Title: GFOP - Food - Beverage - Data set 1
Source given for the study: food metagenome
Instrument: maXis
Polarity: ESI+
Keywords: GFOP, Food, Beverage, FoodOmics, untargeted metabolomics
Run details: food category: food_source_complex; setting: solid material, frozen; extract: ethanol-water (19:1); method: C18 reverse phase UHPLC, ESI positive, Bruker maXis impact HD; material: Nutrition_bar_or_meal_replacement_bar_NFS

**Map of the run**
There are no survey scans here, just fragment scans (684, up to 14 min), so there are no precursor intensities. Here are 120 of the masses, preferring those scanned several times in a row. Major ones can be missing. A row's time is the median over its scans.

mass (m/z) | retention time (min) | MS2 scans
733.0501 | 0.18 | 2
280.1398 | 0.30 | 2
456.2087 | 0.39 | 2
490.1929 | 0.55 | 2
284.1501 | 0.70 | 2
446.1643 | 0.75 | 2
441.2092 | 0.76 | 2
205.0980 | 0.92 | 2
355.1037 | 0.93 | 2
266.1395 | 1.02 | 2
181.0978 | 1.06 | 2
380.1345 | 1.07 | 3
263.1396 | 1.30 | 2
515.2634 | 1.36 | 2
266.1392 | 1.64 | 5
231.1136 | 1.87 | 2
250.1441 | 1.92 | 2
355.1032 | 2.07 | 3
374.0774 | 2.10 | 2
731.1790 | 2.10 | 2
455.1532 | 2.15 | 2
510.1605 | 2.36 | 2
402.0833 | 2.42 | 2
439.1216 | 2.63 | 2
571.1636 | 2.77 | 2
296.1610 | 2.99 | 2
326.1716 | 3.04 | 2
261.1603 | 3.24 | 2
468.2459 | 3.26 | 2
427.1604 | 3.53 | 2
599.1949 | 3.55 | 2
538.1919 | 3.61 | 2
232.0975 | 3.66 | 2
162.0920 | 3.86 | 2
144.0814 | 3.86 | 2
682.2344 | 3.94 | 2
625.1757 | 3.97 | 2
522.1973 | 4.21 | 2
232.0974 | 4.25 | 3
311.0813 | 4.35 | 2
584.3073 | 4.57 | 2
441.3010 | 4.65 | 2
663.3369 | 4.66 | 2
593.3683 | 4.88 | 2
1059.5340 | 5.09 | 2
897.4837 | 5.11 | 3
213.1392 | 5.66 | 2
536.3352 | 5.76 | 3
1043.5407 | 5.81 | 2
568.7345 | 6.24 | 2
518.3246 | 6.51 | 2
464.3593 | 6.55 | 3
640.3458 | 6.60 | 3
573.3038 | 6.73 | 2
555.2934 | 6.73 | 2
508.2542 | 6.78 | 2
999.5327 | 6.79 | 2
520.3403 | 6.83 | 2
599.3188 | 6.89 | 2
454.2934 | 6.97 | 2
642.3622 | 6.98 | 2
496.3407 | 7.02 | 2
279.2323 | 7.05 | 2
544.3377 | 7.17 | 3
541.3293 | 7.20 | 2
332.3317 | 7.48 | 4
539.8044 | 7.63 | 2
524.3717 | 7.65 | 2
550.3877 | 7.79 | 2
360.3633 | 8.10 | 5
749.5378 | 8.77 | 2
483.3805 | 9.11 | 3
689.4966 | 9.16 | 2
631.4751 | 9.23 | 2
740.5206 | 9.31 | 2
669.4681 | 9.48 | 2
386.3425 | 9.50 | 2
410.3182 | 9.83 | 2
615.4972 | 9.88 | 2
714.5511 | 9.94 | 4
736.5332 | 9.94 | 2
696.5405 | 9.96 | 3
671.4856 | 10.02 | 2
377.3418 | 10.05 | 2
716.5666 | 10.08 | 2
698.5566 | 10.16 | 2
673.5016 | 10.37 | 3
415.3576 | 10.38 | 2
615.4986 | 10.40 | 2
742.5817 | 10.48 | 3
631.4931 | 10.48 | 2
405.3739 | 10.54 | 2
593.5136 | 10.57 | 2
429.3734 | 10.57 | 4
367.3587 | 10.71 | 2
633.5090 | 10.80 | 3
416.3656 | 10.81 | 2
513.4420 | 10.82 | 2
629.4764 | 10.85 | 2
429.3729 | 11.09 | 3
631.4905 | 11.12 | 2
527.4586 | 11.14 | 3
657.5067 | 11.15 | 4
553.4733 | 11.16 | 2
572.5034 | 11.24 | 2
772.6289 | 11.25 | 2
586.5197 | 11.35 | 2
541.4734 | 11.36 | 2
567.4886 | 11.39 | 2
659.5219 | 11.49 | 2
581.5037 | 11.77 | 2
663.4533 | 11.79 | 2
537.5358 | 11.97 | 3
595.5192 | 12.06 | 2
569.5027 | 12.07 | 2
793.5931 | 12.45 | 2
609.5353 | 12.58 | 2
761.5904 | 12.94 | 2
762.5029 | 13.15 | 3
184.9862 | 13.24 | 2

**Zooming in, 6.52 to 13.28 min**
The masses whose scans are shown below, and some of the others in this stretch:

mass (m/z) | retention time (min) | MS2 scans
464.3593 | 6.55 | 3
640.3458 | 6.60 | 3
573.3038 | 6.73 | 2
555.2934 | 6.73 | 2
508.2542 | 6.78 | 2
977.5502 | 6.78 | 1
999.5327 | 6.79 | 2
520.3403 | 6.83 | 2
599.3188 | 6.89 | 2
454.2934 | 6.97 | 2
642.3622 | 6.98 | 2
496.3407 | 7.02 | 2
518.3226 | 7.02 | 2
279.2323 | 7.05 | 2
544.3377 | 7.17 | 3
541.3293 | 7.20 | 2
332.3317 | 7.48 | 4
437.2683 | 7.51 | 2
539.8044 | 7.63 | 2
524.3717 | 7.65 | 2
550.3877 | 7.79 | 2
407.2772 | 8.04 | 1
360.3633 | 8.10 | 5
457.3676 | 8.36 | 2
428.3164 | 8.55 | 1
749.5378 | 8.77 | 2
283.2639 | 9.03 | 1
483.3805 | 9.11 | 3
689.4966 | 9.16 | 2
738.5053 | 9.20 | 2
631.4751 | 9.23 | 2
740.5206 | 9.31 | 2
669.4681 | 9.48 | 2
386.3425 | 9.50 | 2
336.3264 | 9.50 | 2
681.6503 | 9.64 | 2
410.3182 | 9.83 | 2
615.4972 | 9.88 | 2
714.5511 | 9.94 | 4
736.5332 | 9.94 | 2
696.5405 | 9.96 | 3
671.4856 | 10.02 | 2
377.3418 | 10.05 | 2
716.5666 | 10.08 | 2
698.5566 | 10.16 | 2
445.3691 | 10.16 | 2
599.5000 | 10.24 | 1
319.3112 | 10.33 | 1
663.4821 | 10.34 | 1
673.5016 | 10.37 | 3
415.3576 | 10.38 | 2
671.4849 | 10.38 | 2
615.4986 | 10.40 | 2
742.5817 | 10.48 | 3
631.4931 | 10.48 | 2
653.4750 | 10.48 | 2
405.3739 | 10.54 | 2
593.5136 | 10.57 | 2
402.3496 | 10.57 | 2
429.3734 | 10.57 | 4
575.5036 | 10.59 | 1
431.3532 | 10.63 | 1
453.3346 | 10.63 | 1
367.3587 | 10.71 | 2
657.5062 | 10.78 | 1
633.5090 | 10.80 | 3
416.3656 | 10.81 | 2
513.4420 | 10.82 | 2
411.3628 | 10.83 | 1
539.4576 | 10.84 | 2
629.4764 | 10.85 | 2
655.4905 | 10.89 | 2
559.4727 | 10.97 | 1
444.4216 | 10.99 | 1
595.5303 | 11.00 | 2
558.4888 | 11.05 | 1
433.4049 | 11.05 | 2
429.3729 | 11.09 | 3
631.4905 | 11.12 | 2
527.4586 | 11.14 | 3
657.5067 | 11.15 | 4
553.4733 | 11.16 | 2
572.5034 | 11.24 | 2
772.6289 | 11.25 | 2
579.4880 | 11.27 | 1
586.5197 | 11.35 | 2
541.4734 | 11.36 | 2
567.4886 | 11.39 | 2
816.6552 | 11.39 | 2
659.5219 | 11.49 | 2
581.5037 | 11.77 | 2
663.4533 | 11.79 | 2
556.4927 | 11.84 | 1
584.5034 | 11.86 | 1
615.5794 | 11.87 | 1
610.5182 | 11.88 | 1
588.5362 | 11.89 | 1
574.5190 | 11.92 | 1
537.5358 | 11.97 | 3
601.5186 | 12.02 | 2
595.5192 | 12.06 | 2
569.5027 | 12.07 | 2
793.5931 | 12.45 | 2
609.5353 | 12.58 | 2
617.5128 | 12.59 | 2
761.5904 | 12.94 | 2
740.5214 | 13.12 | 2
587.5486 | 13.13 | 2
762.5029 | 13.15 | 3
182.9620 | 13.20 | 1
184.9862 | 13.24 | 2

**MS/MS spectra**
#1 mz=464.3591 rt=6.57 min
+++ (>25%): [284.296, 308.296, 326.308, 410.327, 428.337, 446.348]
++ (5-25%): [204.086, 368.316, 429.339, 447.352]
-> Likely formula C24H49NO7 ([M+H]+, ion C24H50NO7+). (p = 0.95).
Peak formulas, by exact mass: m/z 284.296 C18H38NO+ loss of C6H12O6; m/z 326.308 C20H40NO2+ loss of C4H10O5; m/z 368.316 C22H42NO3+; m/z 410.327 C24H44NO4+ loss of 3 H2O; m/z 428.337 C24H46NO5+ loss of 2 H2O; m/z 446.348 C24H48NO6+ loss of H2O

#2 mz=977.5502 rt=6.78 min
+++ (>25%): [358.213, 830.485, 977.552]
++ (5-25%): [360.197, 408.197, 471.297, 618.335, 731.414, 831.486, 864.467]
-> [M+H]+ of C51H76N8O9S; a weak lead is Cyclolinopeptide E, CCC(C)C1NC(=O)C(Cc2ccccc2)NC(=O)C(C(C)CC)NC(=O)C2CCCN2C(=O)C(Cc2ccccc2)NC(=O)C(C(C)C)NC(=O)C(C(C)CC)NC(=O)C(CC[S+](C)[O-])NC1=O or something close to it. (p = 0.52). Class: Carboxylic acids and derivatives.
Peak formulas, by exact mass: m/z 864.467 C49H64N6O6S+•; m/z 977.552 C51H77N8O9S+ precursor

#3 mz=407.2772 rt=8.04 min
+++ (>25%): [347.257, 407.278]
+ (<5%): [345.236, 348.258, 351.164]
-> Ion formula probably C22H40NaO5+. (p = 0.90).
Peak formulas, by exact mass: m/z 347.257 C20H36NaO3+ loss of C2H4O2; m/z 407.278 C22H40NaO5+ precursor

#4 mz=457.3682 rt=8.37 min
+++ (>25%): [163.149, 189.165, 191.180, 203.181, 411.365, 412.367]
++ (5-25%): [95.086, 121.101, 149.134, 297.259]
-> Likely formula C30H48O3 ([M+H]+, ion C30H49O3+). (p = 0.94).
Peak formulas, by exact mass: m/z 95.086 C7H11+; m/z 121.101 C9H13+; m/z 163.149 C12H19+; m/z 189.165 C14H21+; m/z 191.180 C14H23+; m/z 203.181 C15H23+; m/z 297.259 C22H33+ loss of C8H16O3; m/z 411.365 C29H47O+ loss of CH2O2

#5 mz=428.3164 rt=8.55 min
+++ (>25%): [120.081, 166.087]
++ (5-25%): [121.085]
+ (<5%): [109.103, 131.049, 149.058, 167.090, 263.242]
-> [M+H]+ of FA 18:2 amide of phenylalanine, C27H41NO3; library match, given at the level the spectrum supports.
Peak formulas, by exact mass: m/z 120.081 C8H10N+; m/z 131.049 C9H7O+; m/z 166.087 C9H12NO2+

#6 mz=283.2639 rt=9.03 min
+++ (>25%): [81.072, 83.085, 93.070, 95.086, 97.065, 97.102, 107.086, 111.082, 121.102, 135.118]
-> Ion formula C18H35O2+; adduct and structure open. (p = 1.00).
Peak formulas, by exact mass: m/z 83.085 C6H11+; m/z 93.070 C7H9+; m/z 95.086 C7H11+ loss of C11H24O2; m/z 97.065 C6H9O+ loss of C12H26O; m/z 97.102 C7H13+ loss of C11H22O2; m/z 107.086 C8H11+; m/z 111.082 C7H11O+ loss of C11H24O; m/z 121.102 C9H13+; m/z 135.118 C10H15+

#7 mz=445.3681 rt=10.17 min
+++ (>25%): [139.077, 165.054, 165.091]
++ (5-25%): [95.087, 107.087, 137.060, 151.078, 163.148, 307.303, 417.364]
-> Ion formula C29H49O3+; adduct and structure open. (p = 0.91).
Peak formulas, by exact mass: m/z 95.087 C7H11+; m/z 107.087 C8H11+; m/z 137.060 C8H9O2+; m/z 139.077 C8H11O2+; m/z 163.148 C12H19+; m/z 165.054 C9H9O3+; m/z 165.091 C10H13O2+

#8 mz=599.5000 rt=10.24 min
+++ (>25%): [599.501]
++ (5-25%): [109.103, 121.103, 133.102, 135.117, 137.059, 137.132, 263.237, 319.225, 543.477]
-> Candidate ion formulas, none certain: C34H67N2O6+, score 0.54. Under C34H67N2O6+: assigned ions: 543.477 C31H63N2O5+, 319.225 C15H31N2O5+, 263.237 C18H31O+, 135.117 C10H15+, 133.102 C10H13+.

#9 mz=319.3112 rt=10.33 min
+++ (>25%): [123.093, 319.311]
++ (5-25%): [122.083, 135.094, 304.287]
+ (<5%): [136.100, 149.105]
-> Candidate ion formulas, none certain: C21H39N2+, score 0.29. By mass alone: 123.093 C7H11N2+.

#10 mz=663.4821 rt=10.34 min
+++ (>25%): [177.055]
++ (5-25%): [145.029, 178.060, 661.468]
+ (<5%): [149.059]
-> Likely formula C39H66O8 ([M+H]+, ion C39H67O8+). (p = 0.99).
Ranked candidates for C39H66O8 [M+H]+: COc1cc(C=CC(=O)OCCCCCCCCCCCCCCCCCCCCCCCCCC(=O)OCC(O)CO)ccc1O 46%; other 54%
Peak formulas, by exact mass: m/z 145.029 C9H5O2+; m/z 177.055 C10H9O3+

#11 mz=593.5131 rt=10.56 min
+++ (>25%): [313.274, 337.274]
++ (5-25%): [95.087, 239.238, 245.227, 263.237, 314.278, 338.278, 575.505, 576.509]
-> Ion formula probably C37H69O5+.
Peak formulas, by exact mass: m/z 239.238 C16H31O+; m/z 245.227 C18H29+; m/z 263.237 C18H31O+; m/z 313.274 C19H37O3+; m/z 337.274 C21H37O3+; m/z 575.505 C37H67O4+ loss of H2O

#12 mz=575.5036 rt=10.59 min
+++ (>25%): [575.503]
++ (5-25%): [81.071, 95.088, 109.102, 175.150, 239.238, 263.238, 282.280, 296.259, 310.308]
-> Ion formula probably C37H67O4+.

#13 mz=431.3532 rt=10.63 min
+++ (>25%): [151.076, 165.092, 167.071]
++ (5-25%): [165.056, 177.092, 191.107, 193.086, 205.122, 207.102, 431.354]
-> Ion formula probably C28H47O3+. A better scan would help confirm this. (p = 0.70).
Ranked candidates for C28H46O3 [M+H]+: CC1=C(C)C2=C(CCC(C)(CCCC(C)CCCC(C)CCCC(C)C)O2)C(=O)C1=O 7%; CC(=CCC1=C(O)C(C)=C(C)C(=O)C1=O)CCCC(C)CCCC(C)CCCC(C)C 4%; Cc1c(O)cc2c(c1C)OC(C)(CCCC(C)CCCC(C)CCCC(C)C)CC2=O 3%; other 86%
Peak formulas, by exact mass: m/z 151.076 C9H11O2+; m/z 165.056 C9H9O3+; m/z 165.092 C10H13O2+; m/z 167.071 C9H11O3+; m/z 177.092 C11H13O2+; m/z 191.107 C12H15O2+; m/z 193.086 C11H13O3+; m/z 207.102 C12H15O3+; m/z 431.354 C28H47O3+ precursor

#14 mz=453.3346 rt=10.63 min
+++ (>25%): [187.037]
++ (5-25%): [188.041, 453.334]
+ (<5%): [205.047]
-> Ion formula probably C28H46NaO3+. (p = 0.58).
Ranked candidates for C28H46O3 [M+Na]+: Cc1c(O)cc2c(c1C=O)OC(C)(CCCC(C)CCCC(C)CCCC(C)C)CC2 11%; Cc1cc(O)c(C=O)c2c1OC(C)(CCCC(C)CCCC(C)CCCC(C)C)CC2 10%; CC(=O)c1c(O)ccc2c1OC(C)(CCCC(C)CCCC(C)CCCC(C)C)CC2 6%; CC(=O)c1cc2c(cc1O)OC(C)(CCCC(C)CCCC(C)CCCC(C)C)CC2 4%; other 69%
Peak formulas, by exact mass: m/z 187.037 C9H8NaO3+; m/z 453.334 C28H46NaO3+ precursor

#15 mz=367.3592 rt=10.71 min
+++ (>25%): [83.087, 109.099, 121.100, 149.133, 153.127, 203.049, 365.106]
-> Ion formula C24H47O2+; adduct and structure open. A better scan would help confirm this.

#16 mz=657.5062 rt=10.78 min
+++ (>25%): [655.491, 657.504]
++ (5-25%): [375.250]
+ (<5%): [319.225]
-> Ion formula C39H70NaO6+; adduct and structure open.

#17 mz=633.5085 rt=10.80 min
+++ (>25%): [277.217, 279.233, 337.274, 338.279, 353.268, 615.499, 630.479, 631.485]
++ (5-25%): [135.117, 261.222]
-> Likely formula C37H70O6 ([M+Na]+, ion C37H70NaO6+). A better scan would help confirm this. (p = 0.76).
Peak formulas, by exact mass: m/z 135.117 C10H15+; m/z 261.222 C18H29O+; m/z 277.217 C18H29O2+; m/z 279.233 C18H31O2+; m/z 353.268 C19H38NaO4+; m/z 615.499 C37H68NaO5+ loss of H2O

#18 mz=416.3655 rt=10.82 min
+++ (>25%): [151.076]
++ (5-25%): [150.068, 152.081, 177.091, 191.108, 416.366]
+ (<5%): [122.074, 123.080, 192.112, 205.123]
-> Candidate ion formulas, none certain: C24H51NO2P+, score 0.11.

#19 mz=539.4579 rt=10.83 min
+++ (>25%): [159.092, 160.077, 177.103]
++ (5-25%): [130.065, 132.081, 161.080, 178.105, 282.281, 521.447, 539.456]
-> Likely formula C35H58N2O2 ([M+H]+, ion C35H59N2O2+). (p = 0.96).
Peak formulas, by exact mass: m/z 132.081 C9H10N+; m/z 159.092 C10H11N2+; m/z 160.077 C10H10NO+; m/z 177.103 C10H13N2O+; m/z 282.281 C18H36NO+; m/z 521.447 C35H57N2O+ loss of H2O; m/z 539.456 C35H59N2O2+ precursor

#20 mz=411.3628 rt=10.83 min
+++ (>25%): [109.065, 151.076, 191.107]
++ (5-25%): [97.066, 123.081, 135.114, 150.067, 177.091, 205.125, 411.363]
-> Ion formula probably C29H47O+. This ion alone may not settle the call. Much of the strong signal is not assigned to this ion.

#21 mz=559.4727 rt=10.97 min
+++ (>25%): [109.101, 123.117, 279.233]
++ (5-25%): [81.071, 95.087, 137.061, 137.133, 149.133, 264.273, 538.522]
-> Ion formula C36H63O4+; adduct and structure open. (p = 0.91).
Peak formulas, by exact mass: m/z 81.071 C6H9+; m/z 95.087 C7H11+; m/z 109.101 C8H13+; m/z 123.117 C9H15+; m/z 137.061 C8H9O2+; m/z 137.133 C10H17+; m/z 149.133 C11H17+; m/z 279.233 C18H31O2+

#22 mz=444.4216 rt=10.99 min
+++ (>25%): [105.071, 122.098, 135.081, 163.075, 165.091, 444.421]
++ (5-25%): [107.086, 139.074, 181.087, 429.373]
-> By mass alone: 135.081 C9H11O+, 107.086 C8H11+.

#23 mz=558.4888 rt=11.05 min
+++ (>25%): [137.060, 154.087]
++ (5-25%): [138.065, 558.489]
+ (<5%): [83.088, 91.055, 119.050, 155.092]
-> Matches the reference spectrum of FA 28:1 amide of dopamine: C36H63NO3, ion [M+H]+. The chain is known only by its carbons and double bonds.
Peak formulas, by exact mass: m/z 91.055 C7H7+; m/z 119.050 C8H7O+; m/z 137.060 C8H9O2+; m/z 154.087 C8H12NO2+; m/z 558.489 C36H64NO3+ precursor

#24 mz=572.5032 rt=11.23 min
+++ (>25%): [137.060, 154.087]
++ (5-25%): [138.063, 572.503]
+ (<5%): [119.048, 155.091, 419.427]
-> C37H65NO3, seen as [M+H]+: FA 29:1 amide of dopamine.
Peak formulas, by exact mass: m/z 137.060 C8H9O2+; m/z 154.087 C8H12NO2+; m/z 419.427 C29H55O+ loss of C8H11NO2; m/z 572.503 C37H66NO3+ precursor

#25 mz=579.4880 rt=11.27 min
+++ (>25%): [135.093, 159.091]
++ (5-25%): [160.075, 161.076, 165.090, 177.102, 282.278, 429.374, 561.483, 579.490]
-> Ion formula probably C38H63N2O2+. (p = 0.73).
Peak formulas, by exact mass: m/z 135.093 C8H11N2+; m/z 159.091 C10H11N2+; m/z 160.075 C10H10NO+; m/z 429.374 C29H49O2+ loss of C9H14N2; m/z 579.490 C38H63N2O2+ precursor

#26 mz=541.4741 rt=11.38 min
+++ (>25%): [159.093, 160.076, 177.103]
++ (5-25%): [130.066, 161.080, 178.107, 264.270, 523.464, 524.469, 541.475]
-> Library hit: CCCCCCCCCCCCCCCCCCCCCCCCC(=O)NCCc1c[nH]c2ccc(O)cc12; C35H60N2O2; [M+H]+. The spectrum does not place double bonds or branches.
Peak formulas, by exact mass: m/z 130.066 C9H8N+; m/z 159.093 C10H11N2+; m/z 160.076 C10H10NO+; m/z 177.103 C10H13N2O+; m/z 523.464 C35H59N2O+ loss of H2O; m/z 541.475 C35H61N2O2+ precursor

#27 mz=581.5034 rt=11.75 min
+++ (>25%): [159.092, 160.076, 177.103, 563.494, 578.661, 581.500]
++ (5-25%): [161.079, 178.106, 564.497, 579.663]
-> Likely formula C38H64N2O2 ([M+H]+, ion C38H65N2O2+). (p = 0.93). Class: Indoles and derivatives.
Peak formulas, by exact mass: m/z 159.092 C10H11N2+; m/z 160.076 C10H10NO+; m/z 177.103 C10H13N2O+; m/z 563.494 C38H63N2O+ loss of H2O

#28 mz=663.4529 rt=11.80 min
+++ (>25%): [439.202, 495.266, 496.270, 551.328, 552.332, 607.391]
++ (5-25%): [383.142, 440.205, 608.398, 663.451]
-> [M+H]+, C42H63O4P, O(c1ccc(C(C)(C)C)cc1C(C)(C)C)P(=O)(Oc1ccc(C(C)(C)C)cc1C(C)(C)C)Oc1ccc(C(C)(C)C)cc1C(C)(C)C, Tris(2,4-di-tert-butylphenyl)phosphate [level 2].
Peak formulas, by exact mass: m/z 383.142 C22H24O4P+; m/z 495.266 C30H40O4P+ loss of C12H24; m/z 551.328 C34H48O4P+ loss of C8H16; m/z 663.451 C42H64O4P+ precursor

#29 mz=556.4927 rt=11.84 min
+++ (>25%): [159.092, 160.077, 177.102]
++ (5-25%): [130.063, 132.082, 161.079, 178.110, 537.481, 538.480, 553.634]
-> By mass alone: 159.092 C10H11N2+, 132.082 C9H10N+. Possible markers: 159.092 (tryptophan immonium).

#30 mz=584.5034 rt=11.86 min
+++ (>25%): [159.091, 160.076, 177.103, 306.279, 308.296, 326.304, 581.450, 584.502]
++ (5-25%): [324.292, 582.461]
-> Ion formula probably C36H67NNaO3+. This ion alone may not settle the call. (p = 0.72).
Peak formulas, by exact mass: m/z 160.076 C10H10NO+; m/z 306.279 C18H37NNaO+; m/z 308.296 C20H38NO+; m/z 324.292 C20H38NO2+; m/z 584.502 C36H67NNaO3+ precursor

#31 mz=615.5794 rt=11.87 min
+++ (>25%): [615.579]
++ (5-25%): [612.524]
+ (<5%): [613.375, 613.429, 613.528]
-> Reads as inorganic or metal-containing ion. (p = 0.65)

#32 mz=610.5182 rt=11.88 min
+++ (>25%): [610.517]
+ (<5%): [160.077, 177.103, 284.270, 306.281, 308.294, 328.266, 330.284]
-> Likely formula C38H69NO3 ([M+Na]+, ion C38H69NNaO3+). This ion alone may not settle the call. (p = 0.78).
Peak formulas, by exact mass: m/z 160.077 C10H10NO+; m/z 306.281 C20H36NO+; m/z 308.294 C18H39NNaO+; m/z 328.266 C22H34NO+; m/z 610.517 C38H69NNaO3+ precursor

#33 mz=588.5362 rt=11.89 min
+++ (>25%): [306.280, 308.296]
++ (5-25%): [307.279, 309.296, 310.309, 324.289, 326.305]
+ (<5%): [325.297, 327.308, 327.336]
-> Elutes with scan 32, and the two masses fit one molecule, C38H69NO3, as [M+Na]+ there and [M+H]+ here. The ion is then C38H70NO3+.
Ranked candidates for C38H69NO3 [M+H]+: CCCCCC=CCC=CCCCCCCCC(=O)NCCOC(=O)CCCCCCCC=CCCCCCCCC (in silico) 14%; other 86%
Peak formulas, by exact mass: m/z 306.280 C20H36NO+; m/z 308.296 C20H38NO+

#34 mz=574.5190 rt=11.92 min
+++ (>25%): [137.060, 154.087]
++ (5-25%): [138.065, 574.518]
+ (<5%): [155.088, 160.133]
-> [M+H]+ of C37H67NO3; a weak lead is CCCCCCCCCCCCCCCCCCCCCCCCCCCCC(=O)NCCc1ccc(O)c(O)c1 or something close to it. (p = 0.53).
Peak formulas, by exact mass: m/z 137.060 C8H9O2+; m/z 154.087 C8H12NO2+; m/z 160.133 C8H18NO2+; m/z 574.518 C37H68NO3+ precursor

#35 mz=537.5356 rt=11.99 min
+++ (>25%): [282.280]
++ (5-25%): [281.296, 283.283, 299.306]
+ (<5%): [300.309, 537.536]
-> [M+H]+ of C34H68N2O2; a weak lead is N-[2-(hexadecanoylamino)ethyl]hexadecanamide, CCCCCCCCCCCCCCCC(=O)NCCNC(=O)CCCCCCCCCCCCCCC or something close to it. (p = 0.68).
Peak formulas, by exact mass: m/z 281.296 C18H37N2+; m/z 282.280 C18H36NO+; m/z 299.306 C18H39N2O+; m/z 537.536 C34H69N2O2+ precursor

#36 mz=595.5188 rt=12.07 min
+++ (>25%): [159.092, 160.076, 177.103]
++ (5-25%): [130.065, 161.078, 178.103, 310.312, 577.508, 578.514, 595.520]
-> Likely formula C39H66N2O2 ([M+H]+, ion C39H67N2O2+). (p = 0.93).
Peak formulas, by exact mass: m/z 130.065 C9H8N+; m/z 159.092 C10H11N2+; m/z 160.076 C10H10NO+; m/z 177.103 C10H13N2O+; m/z 310.312 C20H40NO+; m/z 595.520 C39H67N2O2+ precursor

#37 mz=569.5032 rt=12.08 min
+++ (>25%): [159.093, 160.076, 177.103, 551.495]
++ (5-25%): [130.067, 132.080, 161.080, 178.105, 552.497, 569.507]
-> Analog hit: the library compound | CCCCCCCCCCCCCCCCCCCCCCCCCCCC(=O)NCCc1c[nH]c2ccc(O)cc12 | [M+H]+ | delta -14.0157 | -CH2. Likely C37H64N2O2, observed as [M+H]+. Most simply one CH2 fewer (demethylated form or lower homolog), position undetermined.
Peak formulas, by exact mass: m/z 159.093 C10H11N2+; m/z 160.076 C10H10NO+; m/z 177.103 C10H13N2O+; m/z 551.495 C37H63N2O+ loss of H2O; m/z 569.507 C37H65N2O2+ precursor

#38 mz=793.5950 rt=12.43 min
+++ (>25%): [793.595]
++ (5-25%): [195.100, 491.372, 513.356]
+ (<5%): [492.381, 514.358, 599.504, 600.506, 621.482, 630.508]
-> Likely formula C48H82O7 ([M+Na]+, ion C48H82NaO7+). (p = 0.80).
Peak formulas, by exact mass: m/z 195.100 C9H16NaO3+; m/z 491.372 C28H52NaO5+; m/z 513.356 C30H50NaO5+; m/z 793.595 C48H82NaO7+ precursor

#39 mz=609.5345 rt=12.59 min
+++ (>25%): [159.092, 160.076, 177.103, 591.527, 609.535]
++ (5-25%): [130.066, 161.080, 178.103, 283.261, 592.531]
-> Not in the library, but it fragments like FA 26:1 amide of serotonin offset by +56.0626 = +C4H8. Ion C40H69N2O2+, neutral C40H68N2O2. Probably C4H8 more (longer chain); the site is not known.
Peak formulas, by exact mass: m/z 130.066 C9H8N+; m/z 159.092 C10H11N2+; m/z 160.076 C10H10NO+; m/z 177.103 C10H13N2O+; m/z 591.527 C40H67N2O+ loss of H2O; m/z 609.535 C40H69N2O2+ precursor

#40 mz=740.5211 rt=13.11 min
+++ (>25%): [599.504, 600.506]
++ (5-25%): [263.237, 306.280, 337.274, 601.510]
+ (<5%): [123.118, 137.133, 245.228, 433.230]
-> PE 36:4, C41H74NO8P, [M+H]+; phosphatidylethanolamine by its class-specific fragments.
Peak formulas, by exact mass: m/z 306.280 C20H36NO+; m/z 337.274 C21H37O3+; m/z 599.504 C39H67O4+ loss of C2H8NO4P

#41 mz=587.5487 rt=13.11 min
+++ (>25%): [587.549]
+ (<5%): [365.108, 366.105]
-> Ion formula C36H72N2NaO2+; adduct and structure open. This ion alone may not settle the call.

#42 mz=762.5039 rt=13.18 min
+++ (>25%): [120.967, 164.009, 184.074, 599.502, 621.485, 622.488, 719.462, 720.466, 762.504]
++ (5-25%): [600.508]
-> Appears at about the same time as scan 40, and together they fit one molecule, C41H74NO8P, as [M+H]+ there and [M+Na]+ here. The ion is then C41H74NNaO8P+.
Peak formulas, by exact mass: m/z 164.009 C2H8NNaO4P+; m/z 599.502 C37H68NaO4+ loss of C4H6NO4P; m/z 719.462 C39H69NaO8P+ loss of C2H5N; m/z 762.504 C41H74NNaO8P+ precursor

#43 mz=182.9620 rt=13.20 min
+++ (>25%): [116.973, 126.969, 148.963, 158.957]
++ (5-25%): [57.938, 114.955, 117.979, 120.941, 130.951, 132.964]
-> Reads as inorganic or metal-containing ion. (p = 0.80)

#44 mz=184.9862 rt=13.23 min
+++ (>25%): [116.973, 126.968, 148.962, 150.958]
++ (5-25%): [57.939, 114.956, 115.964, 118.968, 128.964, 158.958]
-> Reads as inorganic or metal-containing ion. (p = 0.80)

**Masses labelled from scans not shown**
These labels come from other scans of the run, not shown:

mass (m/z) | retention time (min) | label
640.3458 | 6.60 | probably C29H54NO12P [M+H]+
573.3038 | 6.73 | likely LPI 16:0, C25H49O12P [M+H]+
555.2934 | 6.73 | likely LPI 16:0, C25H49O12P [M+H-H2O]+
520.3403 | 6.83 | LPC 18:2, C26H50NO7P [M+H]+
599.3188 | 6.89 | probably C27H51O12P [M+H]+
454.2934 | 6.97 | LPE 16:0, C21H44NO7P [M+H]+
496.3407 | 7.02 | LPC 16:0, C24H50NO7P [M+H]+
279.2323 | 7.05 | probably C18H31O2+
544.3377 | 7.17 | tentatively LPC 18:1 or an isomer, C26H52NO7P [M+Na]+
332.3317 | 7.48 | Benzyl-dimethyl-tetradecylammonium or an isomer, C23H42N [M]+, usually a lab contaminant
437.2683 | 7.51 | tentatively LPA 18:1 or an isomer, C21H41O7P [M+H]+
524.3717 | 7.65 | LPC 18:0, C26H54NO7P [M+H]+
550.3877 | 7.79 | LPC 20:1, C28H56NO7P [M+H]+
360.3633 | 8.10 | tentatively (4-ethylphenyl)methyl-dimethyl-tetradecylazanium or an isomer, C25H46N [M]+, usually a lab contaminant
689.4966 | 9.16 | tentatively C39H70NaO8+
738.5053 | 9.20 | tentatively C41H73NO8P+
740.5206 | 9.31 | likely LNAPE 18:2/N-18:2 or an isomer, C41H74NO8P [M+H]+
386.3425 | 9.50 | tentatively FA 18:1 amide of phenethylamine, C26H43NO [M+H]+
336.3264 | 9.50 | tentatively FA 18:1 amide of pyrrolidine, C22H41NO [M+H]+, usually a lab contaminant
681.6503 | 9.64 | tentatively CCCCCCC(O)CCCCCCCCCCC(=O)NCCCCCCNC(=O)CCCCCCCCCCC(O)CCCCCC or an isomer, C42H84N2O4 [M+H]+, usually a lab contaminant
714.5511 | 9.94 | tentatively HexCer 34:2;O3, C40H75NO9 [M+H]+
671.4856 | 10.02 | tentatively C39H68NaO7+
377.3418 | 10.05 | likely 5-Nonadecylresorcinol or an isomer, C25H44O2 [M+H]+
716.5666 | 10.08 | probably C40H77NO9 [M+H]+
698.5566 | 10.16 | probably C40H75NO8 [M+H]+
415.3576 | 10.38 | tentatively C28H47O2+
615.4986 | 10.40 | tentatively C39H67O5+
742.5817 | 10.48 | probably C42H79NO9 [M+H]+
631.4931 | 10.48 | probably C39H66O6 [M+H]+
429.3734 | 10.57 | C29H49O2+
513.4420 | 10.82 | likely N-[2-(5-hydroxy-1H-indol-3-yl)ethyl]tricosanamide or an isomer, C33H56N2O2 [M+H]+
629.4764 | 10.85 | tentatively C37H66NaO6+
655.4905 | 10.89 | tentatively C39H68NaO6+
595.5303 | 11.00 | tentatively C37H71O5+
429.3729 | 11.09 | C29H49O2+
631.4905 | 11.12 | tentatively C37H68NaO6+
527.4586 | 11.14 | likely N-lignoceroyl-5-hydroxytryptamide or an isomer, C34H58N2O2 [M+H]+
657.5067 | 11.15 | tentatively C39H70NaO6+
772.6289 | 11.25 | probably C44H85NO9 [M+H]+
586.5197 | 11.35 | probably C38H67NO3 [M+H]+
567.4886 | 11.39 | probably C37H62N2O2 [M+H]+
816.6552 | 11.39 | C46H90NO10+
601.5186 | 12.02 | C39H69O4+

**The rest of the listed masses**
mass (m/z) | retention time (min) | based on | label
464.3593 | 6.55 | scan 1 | probably C24H49NO7 [M+H]+
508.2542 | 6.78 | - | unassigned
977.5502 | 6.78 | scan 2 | tentatively Cyclolinopeptide E or an isomer, C51H76N8O9S [M+H]+
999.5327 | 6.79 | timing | probably [M+Na]+ of the molecule that gives 977.5502 (tentatively Cyclolinopeptide E or an isomer)
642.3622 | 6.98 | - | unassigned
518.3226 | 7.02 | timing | probably [M+Na]+ of the molecule that gives 496.3407 (LPC 16:0)
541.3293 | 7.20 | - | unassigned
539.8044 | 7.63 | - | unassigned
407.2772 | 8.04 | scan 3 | tentatively C22H40NaO5+
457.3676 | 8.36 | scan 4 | probably C30H48O3 [M+H]+
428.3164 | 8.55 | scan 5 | putatively FA 18:2 amide of phenylalanine, C27H41NO3 [M+H]+
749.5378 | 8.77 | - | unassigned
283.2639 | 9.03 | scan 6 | C18H35O2+
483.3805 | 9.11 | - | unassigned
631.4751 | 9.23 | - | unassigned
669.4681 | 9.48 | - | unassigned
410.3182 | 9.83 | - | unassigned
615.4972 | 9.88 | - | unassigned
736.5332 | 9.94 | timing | probably [M+Na]+ of the molecule that gives 714.5511 (tentatively HexCer 34:2;O3)
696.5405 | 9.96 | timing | probably [M+H-H2O]+ of the molecule that gives 714.5511 (tentatively HexCer 34:2;O3)
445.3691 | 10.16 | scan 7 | C29H49O3+
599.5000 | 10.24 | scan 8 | unassigned
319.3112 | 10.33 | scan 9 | unassigned
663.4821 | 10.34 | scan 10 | probably C39H66O8 [M+H]+
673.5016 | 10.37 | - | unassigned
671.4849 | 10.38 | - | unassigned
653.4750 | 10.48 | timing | probably [M+Na]+ of the molecule that gives 631.4931 (C39H66O6)
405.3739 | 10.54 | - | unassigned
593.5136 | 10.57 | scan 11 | tentatively C37H69O5+
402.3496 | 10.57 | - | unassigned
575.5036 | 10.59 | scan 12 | tentatively C37H67O4+
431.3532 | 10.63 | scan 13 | tentatively C28H47O3+
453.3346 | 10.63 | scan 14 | tentatively C28H46NaO3+
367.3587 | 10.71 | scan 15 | probably C24H47O2+
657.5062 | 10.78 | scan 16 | probably C39H70NaO6+
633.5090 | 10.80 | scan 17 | probably C37H70O6 [M+Na]+
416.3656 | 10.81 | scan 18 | unassigned
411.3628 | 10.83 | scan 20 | tentatively C29H47O+ (the spectrum may be mixed)
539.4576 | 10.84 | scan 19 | probably C35H58N2O2 [M+H]+
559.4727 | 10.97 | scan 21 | C36H63O4+
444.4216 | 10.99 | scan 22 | unassigned
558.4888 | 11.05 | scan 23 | putatively FA 28:1 amide of dopamine, C36H63NO3 [M+H]+
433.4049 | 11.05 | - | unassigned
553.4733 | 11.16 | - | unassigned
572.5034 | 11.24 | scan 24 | putatively FA 29:1 amide of dopamine, C37H65NO3 [M+H]+
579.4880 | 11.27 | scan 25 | tentatively C38H63N2O2+
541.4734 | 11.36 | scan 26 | putatively CCCCCCCCCCCCCCCCCCCCCCCCC(=O)NCCc1c[nH]c2ccc(O)cc12 or an isomer, C35H60N2O2 [M+H]+
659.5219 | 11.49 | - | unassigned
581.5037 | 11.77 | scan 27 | probably C38H64N2O2 [M+H]+
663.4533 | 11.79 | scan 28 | putatively Tris(2,4-di-tert-butylphenyl)phosphate, C42H63O4P [M+H]+, usually a lab contaminant
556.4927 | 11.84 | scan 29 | unassigned
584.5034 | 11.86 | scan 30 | tentatively C36H67NNaO3+
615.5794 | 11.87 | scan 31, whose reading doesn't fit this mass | unassigned
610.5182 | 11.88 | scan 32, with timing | probably [M+Na]+ of the molecule that gives 588.5362 (C38H69NO3)
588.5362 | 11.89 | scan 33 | probably C38H69NO3 [M+H]+
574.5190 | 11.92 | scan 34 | tentatively CCCCCCCCCCCCCCCCCCCCCCCCCCCCC(=O)NCCc1ccc(O)c(O)c1 or an isomer, C37H67NO3 [M+H]+
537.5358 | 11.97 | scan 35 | tentatively N-[2-(hexadecanoylamino)ethyl]hexadecanamide or an isomer, C34H68N2O2 [M+H]+, usually a lab contaminant
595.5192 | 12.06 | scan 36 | probably C39H66N2O2 [M+H]+
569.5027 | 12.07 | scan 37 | probably C37H64N2O2 [M+H]+
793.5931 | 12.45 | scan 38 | probably C48H82O7 [M+Na]+
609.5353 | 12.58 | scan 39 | C40H69N2O2+
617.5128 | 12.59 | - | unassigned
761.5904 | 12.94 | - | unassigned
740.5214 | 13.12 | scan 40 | PE 36:4, C41H74NO8P [M+H]+
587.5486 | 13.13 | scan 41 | probably C36H72N2NaO2+
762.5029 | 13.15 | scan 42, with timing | probably [M+Na]+ of the molecule that gives 740.5214 (PE 36:4)
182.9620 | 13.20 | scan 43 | probably an inorganic or metal-containing ion
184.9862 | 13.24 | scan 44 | probably an inorganic or metal-containing ion

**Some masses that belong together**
- At 6.78 min, 2 masses probably come from one molecule, tentatively Cyclolinopeptide E or an isomer (C51H76N8O9S): 977.5502 [M+H]+ and 999.5327 [M+Na]+.
- At 7.02 min, 2 masses probably come from one molecule, LPC 16:0 (C24H50NO7P): 496.3407 [M+H]+ and 518.3226 [M+Na]+.
- At 9.94 min, 3 masses probably come from one molecule, tentatively HexCer 34:2;O3 (C40H75NO9): 714.5511 [M+H]+, 736.5332 [M+Na]+ and 696.5405 [M+H-H2O]+.
- At 10.48 min, 2 masses probably come from one molecule, C39H66O6: 631.4931 [M+H]+ and 653.4750 [M+Na]+.
- At 11.89 min, 2 masses probably come from one molecule, C38H69NO3: 588.5362 [M+H]+ and 610.5182 [M+Na]+.
- At 13.12 min, 2 masses probably come from one molecule, PE 36:4 (C41H74NO8P): 740.5214 [M+H]+ and 762.5029 [M+Na]+.